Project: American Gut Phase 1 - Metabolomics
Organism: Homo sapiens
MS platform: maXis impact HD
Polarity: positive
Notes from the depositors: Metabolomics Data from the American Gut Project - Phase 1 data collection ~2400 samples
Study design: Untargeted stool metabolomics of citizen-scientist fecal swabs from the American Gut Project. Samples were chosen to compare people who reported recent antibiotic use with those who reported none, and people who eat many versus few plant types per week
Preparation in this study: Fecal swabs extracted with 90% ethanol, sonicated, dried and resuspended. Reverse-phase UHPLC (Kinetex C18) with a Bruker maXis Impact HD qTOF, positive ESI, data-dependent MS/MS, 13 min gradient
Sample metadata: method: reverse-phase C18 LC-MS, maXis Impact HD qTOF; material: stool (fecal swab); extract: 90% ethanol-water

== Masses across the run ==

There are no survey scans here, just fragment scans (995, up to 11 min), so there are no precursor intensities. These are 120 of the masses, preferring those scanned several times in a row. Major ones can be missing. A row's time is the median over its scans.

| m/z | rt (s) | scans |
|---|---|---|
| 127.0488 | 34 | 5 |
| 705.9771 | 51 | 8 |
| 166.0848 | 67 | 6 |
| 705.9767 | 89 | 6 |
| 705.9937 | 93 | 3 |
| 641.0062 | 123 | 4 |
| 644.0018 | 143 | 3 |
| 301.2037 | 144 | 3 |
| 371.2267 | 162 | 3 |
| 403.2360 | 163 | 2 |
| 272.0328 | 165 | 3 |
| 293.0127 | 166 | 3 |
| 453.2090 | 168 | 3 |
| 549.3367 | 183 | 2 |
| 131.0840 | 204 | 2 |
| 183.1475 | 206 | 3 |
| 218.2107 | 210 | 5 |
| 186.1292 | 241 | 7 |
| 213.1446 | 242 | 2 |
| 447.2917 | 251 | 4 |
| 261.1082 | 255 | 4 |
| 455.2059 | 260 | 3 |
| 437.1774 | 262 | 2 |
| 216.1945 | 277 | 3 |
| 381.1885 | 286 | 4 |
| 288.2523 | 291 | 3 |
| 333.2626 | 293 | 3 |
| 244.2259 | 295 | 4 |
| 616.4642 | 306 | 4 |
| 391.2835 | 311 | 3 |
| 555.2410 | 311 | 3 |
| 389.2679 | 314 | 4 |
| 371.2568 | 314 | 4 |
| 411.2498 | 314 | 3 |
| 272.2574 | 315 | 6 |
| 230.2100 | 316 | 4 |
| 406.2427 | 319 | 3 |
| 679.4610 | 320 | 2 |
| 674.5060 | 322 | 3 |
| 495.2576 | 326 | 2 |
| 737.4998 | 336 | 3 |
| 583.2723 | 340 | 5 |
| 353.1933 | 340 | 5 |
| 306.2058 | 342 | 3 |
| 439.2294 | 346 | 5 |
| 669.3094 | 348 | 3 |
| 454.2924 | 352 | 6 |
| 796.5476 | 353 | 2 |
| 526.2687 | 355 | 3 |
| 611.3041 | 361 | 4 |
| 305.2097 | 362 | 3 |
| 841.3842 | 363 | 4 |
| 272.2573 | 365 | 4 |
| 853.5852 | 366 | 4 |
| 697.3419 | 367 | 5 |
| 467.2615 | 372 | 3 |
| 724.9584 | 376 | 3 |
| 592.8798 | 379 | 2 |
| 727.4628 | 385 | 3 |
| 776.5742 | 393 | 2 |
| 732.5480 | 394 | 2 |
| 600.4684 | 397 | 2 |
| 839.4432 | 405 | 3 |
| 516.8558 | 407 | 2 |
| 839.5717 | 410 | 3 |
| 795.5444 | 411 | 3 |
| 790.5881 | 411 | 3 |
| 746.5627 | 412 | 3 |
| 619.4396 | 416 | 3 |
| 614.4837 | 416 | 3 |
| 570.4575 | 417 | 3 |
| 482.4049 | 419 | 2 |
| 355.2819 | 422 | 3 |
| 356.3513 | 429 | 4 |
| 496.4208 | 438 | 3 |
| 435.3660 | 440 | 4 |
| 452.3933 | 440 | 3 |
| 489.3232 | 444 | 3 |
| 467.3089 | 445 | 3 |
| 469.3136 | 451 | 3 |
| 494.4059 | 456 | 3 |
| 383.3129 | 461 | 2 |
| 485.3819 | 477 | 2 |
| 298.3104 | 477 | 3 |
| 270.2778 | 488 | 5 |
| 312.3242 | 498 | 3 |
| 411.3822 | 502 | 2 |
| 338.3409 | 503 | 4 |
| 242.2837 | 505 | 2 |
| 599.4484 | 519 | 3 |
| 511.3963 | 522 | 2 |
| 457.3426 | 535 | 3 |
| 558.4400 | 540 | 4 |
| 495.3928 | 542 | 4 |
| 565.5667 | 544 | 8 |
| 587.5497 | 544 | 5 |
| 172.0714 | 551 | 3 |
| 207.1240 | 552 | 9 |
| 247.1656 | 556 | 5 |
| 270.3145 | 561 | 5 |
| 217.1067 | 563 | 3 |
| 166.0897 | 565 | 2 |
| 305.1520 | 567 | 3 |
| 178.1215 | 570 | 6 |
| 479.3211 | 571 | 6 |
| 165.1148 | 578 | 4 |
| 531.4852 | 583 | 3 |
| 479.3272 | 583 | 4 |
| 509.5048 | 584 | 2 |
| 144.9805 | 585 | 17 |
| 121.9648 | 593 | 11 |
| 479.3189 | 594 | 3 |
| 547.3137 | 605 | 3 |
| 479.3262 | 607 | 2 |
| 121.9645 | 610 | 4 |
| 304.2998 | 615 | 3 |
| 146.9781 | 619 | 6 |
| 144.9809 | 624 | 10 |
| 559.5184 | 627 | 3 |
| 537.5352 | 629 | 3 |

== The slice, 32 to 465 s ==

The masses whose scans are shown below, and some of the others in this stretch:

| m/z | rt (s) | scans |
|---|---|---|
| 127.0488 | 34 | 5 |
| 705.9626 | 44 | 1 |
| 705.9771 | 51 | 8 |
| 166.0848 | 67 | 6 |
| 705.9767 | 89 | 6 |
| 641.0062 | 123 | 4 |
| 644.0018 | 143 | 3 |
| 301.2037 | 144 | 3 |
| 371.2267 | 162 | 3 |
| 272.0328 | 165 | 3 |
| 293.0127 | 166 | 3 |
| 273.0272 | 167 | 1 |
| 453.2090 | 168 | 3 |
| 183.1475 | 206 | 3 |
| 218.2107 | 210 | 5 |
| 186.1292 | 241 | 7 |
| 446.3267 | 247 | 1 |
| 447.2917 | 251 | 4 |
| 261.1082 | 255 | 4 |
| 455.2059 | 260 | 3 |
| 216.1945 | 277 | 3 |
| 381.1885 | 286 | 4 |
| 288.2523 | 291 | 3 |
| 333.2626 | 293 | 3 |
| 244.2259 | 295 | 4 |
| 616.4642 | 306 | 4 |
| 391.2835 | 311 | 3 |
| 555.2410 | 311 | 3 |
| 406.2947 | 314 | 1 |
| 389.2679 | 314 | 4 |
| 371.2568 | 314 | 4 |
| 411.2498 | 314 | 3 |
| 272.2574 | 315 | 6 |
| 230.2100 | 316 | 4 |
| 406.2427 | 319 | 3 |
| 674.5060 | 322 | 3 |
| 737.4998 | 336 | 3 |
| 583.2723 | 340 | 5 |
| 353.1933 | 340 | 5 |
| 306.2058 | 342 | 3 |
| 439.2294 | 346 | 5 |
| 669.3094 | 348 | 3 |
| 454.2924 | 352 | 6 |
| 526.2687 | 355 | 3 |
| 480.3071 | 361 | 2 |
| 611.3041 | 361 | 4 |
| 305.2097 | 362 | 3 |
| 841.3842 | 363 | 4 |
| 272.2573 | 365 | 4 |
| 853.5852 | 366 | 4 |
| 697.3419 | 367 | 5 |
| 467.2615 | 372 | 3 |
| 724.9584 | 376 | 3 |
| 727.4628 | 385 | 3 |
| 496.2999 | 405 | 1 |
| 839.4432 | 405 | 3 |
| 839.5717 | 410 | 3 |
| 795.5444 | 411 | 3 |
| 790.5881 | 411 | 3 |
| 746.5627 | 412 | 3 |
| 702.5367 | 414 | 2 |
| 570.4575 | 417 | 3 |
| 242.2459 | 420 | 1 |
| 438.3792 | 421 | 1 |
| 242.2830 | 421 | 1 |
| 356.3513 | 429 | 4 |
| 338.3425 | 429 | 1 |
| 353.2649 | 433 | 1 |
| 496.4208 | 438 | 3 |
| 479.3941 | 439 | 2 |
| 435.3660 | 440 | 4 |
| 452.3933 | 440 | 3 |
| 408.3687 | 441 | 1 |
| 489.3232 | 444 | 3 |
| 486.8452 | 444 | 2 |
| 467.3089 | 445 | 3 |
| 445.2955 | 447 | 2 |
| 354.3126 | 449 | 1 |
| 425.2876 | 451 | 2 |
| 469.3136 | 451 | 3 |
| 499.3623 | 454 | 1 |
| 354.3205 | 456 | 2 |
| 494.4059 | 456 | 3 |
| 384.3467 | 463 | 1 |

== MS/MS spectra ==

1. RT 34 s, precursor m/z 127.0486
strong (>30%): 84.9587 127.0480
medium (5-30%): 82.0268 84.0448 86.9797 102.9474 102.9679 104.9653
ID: Mass differences fit CH3NO to 82.0268. By mass alone: 84.0448 C4H6NO+. Possible markers: 84.0448 (glutamate or glutamine fragment). Formula: undetermined. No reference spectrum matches.

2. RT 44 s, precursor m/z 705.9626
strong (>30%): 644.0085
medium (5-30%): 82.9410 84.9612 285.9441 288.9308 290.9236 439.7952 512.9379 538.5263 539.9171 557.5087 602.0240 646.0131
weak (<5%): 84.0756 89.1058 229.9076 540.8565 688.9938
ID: Level 4: C14H16FN7O19P2 | [M+K]+.

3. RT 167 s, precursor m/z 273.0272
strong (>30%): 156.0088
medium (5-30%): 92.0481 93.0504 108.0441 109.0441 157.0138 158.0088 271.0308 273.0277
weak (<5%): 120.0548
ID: Tentative formulas, best first: C10H10ClN2O5+, score 0.08. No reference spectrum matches.

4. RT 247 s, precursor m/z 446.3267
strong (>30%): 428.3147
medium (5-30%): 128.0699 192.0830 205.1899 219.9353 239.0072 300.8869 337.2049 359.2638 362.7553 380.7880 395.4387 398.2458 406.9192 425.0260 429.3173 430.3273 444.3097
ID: Composition C27H44NO4+; not identified further. Confidence 0.99. Likely class: Steroids and steroid derivatives.
Peak assignments:
- 128.0699: C6H10NO2+
- 428.3147: C27H42NO3+

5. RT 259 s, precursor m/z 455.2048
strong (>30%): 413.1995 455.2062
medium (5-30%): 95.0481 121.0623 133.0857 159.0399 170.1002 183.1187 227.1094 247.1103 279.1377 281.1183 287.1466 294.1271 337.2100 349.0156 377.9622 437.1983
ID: Tentative composition C26H31O7+. A better scan would help confirm this.

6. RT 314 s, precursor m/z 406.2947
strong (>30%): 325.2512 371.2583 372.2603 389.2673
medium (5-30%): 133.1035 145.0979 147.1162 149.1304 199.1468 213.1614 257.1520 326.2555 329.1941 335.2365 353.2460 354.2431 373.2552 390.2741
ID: C24H40NO4+; most likely C24H36O4 as [M+NH4]+. No structure assigned. Confidence 0.96. Likely class: Steroids and steroid derivatives.
Peak assignments:
- 147.1162: C11H15+
- 199.1468: C15H19+
- 325.2512: C23H33O+
- 335.2365: C24H31O+
- 353.2460: C24H33O2+
- 354.2431: C23H32NO2+
- 371.2583: C24H35O3+
- 389.2673: C24H37O4+
- 390.2741: C24H38O4+•
Chance of each structure for C24H36O4 [M+NH4]+:
- 3,12-Diketocholanic acid, CC(CCC(=O)O)C1CCC2C3CCC4CC(=O)CCC4(C)C3CC(=O)C12C, p=0.40
- 3,7-Diketocholanic acid, CC(CCC(=O)O)C1CCC2C3C(=O)CC4CC(=O)CCC4(C)C3CCC12C, p=0.03
- not listed, p=0.57

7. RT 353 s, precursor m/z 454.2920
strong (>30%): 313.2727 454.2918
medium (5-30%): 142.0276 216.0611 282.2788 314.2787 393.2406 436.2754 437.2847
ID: Lipid: LPE 16:0 (C21H44NO7P, [M+H]+). Branching and the place of the chain on the backbone are not determined.
Peak assignments:
- 282.2788: C18H36NO+
- 313.2727: C19H37O3+
- 393.2406: C19H38O6P+
- 454.2918: precursor

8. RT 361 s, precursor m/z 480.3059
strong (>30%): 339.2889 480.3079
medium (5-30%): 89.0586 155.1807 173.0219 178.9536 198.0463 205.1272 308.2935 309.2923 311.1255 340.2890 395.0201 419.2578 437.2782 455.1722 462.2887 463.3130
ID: Fragments are those of a lysophosphatidylethanolamine. Mass fits LPE 18:1, C23H46NO7P, as [M+H]+.
Peak assignments:
- 89.0586: C4H9O2+
- 308.2935: C20H38NO+
- 311.1255: C12H24O7P+
- 339.2889: C21H39O3+
- 480.3079: precursor

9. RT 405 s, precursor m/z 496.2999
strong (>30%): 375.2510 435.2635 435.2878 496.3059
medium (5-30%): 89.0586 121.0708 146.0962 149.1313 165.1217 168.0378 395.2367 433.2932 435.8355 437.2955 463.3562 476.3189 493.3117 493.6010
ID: By mass alone: 146.0962 C10H12N+, 89.0586 C4H9O2+. Possible markers: 89.0586 (polyethylene glycol unit). Formula: undetermined. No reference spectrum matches.

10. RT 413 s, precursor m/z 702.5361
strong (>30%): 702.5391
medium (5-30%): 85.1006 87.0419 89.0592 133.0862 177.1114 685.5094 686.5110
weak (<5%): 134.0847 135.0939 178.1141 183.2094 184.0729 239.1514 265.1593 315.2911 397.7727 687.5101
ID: Composition C35H76NO12+; not identified further. Confidence 0.98. Likely class: Organooxygen compounds.
Peak assignments:
- 85.1006: C6H13+
- 89.0592: C4H9O2+
- 133.0862: C6H13O3+
- 177.1114: C8H17O4+
- 183.2094: C13H27+
- 239.1514: C13H21NO3+•
- 265.1593: C19H21O+
- 315.2911: C22H37N+•
- 685.5094: C35H73O12+
- 702.5391: precursor

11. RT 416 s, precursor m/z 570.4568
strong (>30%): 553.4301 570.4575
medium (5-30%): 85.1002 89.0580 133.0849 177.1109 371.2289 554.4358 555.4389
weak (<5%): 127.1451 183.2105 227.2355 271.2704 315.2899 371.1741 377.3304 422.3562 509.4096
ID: C29H64NO9+; most likely C29H60O9 as [M+NH4]+. No structure assigned. Confidence 0.93. Likely class: Organooxygen compounds.
Peak assignments:
- 85.1002: C6H13+
- 133.0849: C6H13O3+
- 177.1109: C8H17O4+
- 183.2105: C13H27+
- 227.2355: C15H31O+
- 371.2289: C16H35O9+
- 553.4301: C29H61O9+
- 570.4575: precursor
Chance of each structure for C29H60O9 [M+NH4]+:
- CCCCCCCCCCCCCOCCOCCOCCOCCOCCOCCOCCOCCO, p=0.33
- CC(C)CCCCCCCCCCOCCOCCOCCOCCOCCOCCOCCOCCO, p=0.07
- not listed, p=0.60

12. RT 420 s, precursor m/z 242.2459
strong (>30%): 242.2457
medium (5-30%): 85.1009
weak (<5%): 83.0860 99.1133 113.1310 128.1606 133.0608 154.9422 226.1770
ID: By mass alone: 85.1009 C6H13+. Formula: undetermined. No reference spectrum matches.

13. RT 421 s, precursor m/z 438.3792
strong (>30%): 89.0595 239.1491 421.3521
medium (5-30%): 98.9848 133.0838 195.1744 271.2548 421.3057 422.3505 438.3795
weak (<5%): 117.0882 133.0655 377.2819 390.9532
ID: Tentative composition C23H52NO6+. Another ion of the same compound would help confirm this. Confidence 0.86.
Peak assignments:
- 133.0655: C9H9O+
- 195.1744: C13H23O+
- 239.1491: C10H23O6+
- 421.3521: C23H49O6+
- 438.3795: precursor

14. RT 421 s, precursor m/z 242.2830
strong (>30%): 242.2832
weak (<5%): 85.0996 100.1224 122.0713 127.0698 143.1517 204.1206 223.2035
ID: Composition C16H36N+; not identified further. A better scan would help confirm this.

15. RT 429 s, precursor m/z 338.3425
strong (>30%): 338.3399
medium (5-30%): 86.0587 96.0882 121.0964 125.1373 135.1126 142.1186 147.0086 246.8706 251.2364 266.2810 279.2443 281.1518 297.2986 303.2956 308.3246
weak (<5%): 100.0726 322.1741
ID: Tentative composition C22H44NO+. A better scan would help confirm this.

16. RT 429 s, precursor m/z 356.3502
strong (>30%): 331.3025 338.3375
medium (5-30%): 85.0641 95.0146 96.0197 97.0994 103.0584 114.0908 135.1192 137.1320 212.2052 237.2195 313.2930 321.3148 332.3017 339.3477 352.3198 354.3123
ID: Composition C22H46NO2+; not identified further. A better scan would help confirm this.

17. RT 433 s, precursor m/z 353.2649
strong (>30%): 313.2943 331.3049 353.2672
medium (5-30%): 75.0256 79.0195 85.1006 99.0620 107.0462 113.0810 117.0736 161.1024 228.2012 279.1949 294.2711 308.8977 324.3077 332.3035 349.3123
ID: Composition C19H38NaO4+; not identified further. Another ion of the same compound would help confirm this. Some main peaks are unassigned, so the spectrum may be mixed.

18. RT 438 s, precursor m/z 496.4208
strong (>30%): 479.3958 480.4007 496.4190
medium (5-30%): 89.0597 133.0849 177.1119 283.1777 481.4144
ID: Tentative composition C26H58NO7+. A better scan would help confirm this. Confidence 0.72.
Peak assignments:
- 479.3958: C26H55O7+
- 496.4190: precursor
Chance of each structure for C26H54O7 [M+NH4]+:
- 3,6,9,12,15,18-Hexaoxadotriacontan-1-ol, CCCCCCCCCCCCCCOCCOCCOCCOCCOCCOCCO, p=0.25
- not listed, p=0.75

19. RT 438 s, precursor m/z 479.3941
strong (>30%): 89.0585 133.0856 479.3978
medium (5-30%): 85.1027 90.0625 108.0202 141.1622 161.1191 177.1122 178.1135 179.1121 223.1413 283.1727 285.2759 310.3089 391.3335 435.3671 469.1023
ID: Formula: undetermined. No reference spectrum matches.

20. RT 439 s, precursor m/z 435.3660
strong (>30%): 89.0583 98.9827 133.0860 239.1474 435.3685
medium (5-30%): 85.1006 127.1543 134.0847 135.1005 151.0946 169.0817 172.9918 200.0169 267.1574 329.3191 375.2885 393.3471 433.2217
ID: C24H51O6+; most likely C24H50O6 as [M+H]+. No structure assigned.

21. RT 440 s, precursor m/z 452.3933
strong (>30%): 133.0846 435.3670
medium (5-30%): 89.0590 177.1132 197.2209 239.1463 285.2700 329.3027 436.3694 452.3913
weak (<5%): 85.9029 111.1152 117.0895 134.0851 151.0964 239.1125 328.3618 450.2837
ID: Appears at about the same time as scan 20, and together they fit one molecule, C24H50O6, as [M+H]+ there and [M+NH4]+ here. The ion is then C24H54NO6+.
Peak assignments:
- 151.0964: C6H15O4+
- 435.3670: C24H51O6+
- 452.3913: precursor
Chance of each structure for C24H50O6 [M+NH4]+:
- CCCCCCCCCCCCCCOCCOCCOCCOCCOCCO, p=0.42
- not listed, p=0.58

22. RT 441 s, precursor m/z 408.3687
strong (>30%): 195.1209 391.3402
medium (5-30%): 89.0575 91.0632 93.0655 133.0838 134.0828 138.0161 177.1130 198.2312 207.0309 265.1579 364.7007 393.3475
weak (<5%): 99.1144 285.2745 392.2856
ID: Composition C22H50NO5+; not identified further. A better scan would help confirm this.

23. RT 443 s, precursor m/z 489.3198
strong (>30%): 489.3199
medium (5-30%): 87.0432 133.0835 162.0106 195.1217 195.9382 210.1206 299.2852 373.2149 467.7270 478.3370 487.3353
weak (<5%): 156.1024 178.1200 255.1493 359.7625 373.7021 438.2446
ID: Tentative composition C27H46NaO6+. Another ion of the same compound would help confirm this.

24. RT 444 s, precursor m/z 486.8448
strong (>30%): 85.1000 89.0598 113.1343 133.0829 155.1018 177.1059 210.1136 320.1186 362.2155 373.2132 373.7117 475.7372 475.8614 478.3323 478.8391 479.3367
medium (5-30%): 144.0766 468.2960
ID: By mass alone: 89.0598 C4H9O2+, 85.1000 C6H13+. Possible markers: 89.0598 (polyethylene glycol unit). Formula: undetermined. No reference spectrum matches.

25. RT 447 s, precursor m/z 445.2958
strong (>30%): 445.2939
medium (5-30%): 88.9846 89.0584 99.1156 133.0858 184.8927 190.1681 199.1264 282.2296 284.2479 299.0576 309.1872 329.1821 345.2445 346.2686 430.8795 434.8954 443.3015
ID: Tentative composition C27H41O5+. The call may need more than this one scan.

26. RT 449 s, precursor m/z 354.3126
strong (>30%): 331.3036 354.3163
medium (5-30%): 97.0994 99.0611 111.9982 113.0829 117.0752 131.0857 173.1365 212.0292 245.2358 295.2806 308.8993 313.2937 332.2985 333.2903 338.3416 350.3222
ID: By mass alone: 131.0857 C10H11+. Formula: undetermined. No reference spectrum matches.

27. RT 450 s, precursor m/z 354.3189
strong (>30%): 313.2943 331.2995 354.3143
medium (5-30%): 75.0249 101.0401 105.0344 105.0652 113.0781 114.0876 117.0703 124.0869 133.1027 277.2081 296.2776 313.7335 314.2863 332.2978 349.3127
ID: By mass alone: 117.0703 C9H9+, 105.0652 C3H9N2O2+. Formula: undetermined. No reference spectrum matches.

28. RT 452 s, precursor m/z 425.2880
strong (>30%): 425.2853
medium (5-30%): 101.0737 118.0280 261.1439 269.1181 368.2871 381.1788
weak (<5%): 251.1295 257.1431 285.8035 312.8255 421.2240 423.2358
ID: Tentative composition C22H42NaO6+. A better scan would help confirm this.

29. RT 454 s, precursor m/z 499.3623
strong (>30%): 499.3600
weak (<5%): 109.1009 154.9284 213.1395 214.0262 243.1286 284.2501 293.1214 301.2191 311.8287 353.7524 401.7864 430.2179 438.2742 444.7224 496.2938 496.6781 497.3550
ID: Composition C26H52NaO7+; not identified further. Another ion of the same compound would help confirm this.

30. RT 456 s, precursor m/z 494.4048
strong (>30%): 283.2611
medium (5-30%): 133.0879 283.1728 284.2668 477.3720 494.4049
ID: Composition C26H56NO7+; not identified further. Some main peaks are unassigned, so the spectrum may be mixed.

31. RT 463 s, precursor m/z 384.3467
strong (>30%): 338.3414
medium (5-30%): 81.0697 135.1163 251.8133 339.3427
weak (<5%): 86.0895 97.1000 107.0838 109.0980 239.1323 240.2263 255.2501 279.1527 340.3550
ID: Composition C23H46NO3+; not identified further. Confidence 0.99.
Peak assignments:
- 81.0697: C6H9+
- 135.1163: C10H15+
- 338.3414: C22H44NO+
- 340.3550: C22H46NO+

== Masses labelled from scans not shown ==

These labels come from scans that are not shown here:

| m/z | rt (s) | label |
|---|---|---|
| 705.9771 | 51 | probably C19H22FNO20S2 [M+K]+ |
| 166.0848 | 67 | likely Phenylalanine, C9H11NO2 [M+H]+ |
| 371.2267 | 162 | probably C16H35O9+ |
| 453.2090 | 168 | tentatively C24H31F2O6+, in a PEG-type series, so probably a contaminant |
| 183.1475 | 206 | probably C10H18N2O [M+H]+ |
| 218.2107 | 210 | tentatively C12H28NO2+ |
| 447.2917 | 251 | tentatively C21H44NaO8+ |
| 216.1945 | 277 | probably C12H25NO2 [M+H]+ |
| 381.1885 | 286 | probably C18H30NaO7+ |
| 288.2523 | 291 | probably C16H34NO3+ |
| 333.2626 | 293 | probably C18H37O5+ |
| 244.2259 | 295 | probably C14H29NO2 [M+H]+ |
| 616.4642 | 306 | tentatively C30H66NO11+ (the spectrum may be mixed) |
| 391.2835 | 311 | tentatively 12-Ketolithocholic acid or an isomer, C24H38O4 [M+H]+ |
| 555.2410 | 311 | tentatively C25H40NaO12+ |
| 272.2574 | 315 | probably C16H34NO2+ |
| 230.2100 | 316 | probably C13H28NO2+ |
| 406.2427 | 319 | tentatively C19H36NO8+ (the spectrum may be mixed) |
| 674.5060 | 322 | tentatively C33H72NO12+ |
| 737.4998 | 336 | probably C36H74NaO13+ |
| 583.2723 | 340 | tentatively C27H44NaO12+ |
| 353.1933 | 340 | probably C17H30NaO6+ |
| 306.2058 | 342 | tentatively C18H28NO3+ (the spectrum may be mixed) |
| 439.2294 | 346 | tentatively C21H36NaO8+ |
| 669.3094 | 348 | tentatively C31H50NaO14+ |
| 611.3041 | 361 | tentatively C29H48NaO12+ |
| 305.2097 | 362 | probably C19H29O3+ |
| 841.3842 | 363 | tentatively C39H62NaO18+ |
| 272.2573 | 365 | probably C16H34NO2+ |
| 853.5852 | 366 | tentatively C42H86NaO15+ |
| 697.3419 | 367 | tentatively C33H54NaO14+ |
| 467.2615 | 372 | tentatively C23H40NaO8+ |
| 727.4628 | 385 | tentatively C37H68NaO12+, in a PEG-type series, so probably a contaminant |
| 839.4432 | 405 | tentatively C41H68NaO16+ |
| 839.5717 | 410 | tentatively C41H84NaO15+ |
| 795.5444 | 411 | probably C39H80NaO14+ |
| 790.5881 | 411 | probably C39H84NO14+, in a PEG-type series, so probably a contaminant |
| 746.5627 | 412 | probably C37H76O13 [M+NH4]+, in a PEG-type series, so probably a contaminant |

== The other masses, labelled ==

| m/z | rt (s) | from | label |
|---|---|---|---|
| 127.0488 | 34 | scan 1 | no label |
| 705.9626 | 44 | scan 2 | probably C14H16FN7O19P2 [M+K]+ |
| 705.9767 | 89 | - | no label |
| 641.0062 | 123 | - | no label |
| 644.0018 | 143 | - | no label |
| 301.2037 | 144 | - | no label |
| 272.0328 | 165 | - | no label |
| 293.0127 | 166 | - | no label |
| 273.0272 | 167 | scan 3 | no label |
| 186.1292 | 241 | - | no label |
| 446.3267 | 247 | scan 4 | C27H44NO4+ |
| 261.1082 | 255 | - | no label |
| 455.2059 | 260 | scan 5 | tentatively C26H31O7+ |
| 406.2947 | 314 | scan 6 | probably C24H36O4 [M+NH4]+ |
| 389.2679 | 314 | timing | probably [M+H]+ of the molecule that gives 406.2947 (C24H36O4) |
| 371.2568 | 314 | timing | probably [M+H-H2O]+ of the molecule that gives 406.2947 (C24H36O4) |
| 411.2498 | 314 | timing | probably [M+Na]+ of the molecule that gives 406.2947 (C24H36O4) |
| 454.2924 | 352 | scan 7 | LPE 16:0, C21H44NO7P [M+H]+ |
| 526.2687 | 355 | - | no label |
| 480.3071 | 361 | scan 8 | LPE 18:1, C23H46NO7P [M+H]+ |
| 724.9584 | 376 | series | likely an ethoxylated polymer, one of a series with steps of C2H4O |
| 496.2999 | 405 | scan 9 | no label |
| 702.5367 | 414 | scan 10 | C35H76NO12+, in a PEG-type series, so probably a contaminant |
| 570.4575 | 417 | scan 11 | probably C29H60O9 [M+NH4]+, in a PEG-type series, so probably a contaminant |
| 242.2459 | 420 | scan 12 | no label |
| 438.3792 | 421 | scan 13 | tentatively C23H52NO6+, in a PEG-type series, so probably a contaminant |
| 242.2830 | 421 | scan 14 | probably C16H36N+ |
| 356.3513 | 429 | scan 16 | probably C22H46NO2+ |
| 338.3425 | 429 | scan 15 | tentatively C22H44NO+ |
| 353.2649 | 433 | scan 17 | probably C19H38NaO4+ (the spectrum may be mixed) |
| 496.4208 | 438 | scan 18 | tentatively C26H58NO7+ |
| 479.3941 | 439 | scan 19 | no label |
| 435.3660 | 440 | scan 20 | probably C24H50O6 [M+H]+ |
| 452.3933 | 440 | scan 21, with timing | probably [M+NH4]+ of the molecule that gives 435.3660 (C24H50O6) |
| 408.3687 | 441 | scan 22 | probably C22H50NO5+ |
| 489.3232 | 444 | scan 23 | tentatively C27H46NaO6+ |
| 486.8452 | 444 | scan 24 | no label |
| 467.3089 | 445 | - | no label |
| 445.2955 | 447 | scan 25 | tentatively C27H41O5+ |
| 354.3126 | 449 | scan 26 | no label |
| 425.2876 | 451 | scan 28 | tentatively C22H42NaO6+ |
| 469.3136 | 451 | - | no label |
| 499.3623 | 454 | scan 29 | probably C26H52NaO7+ |
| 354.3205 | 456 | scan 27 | no label |
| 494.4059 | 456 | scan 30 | probably C26H56NO7+ (the spectrum may be mixed) |
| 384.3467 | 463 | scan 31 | C23H46NO3+ |

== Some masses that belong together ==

- At 314 s, 4 masses probably come from one molecule, C24H36O4: 406.2947 [M+NH4]+, 389.2679 [M+H]+, 411.2498 [M+Na]+ and 371.2568 [M+H-H2O]+.
- At 440 s, 2 masses probably come from one molecule, C24H50O6: 435.3660 [M+H]+ and 452.3933 [M+NH4]+.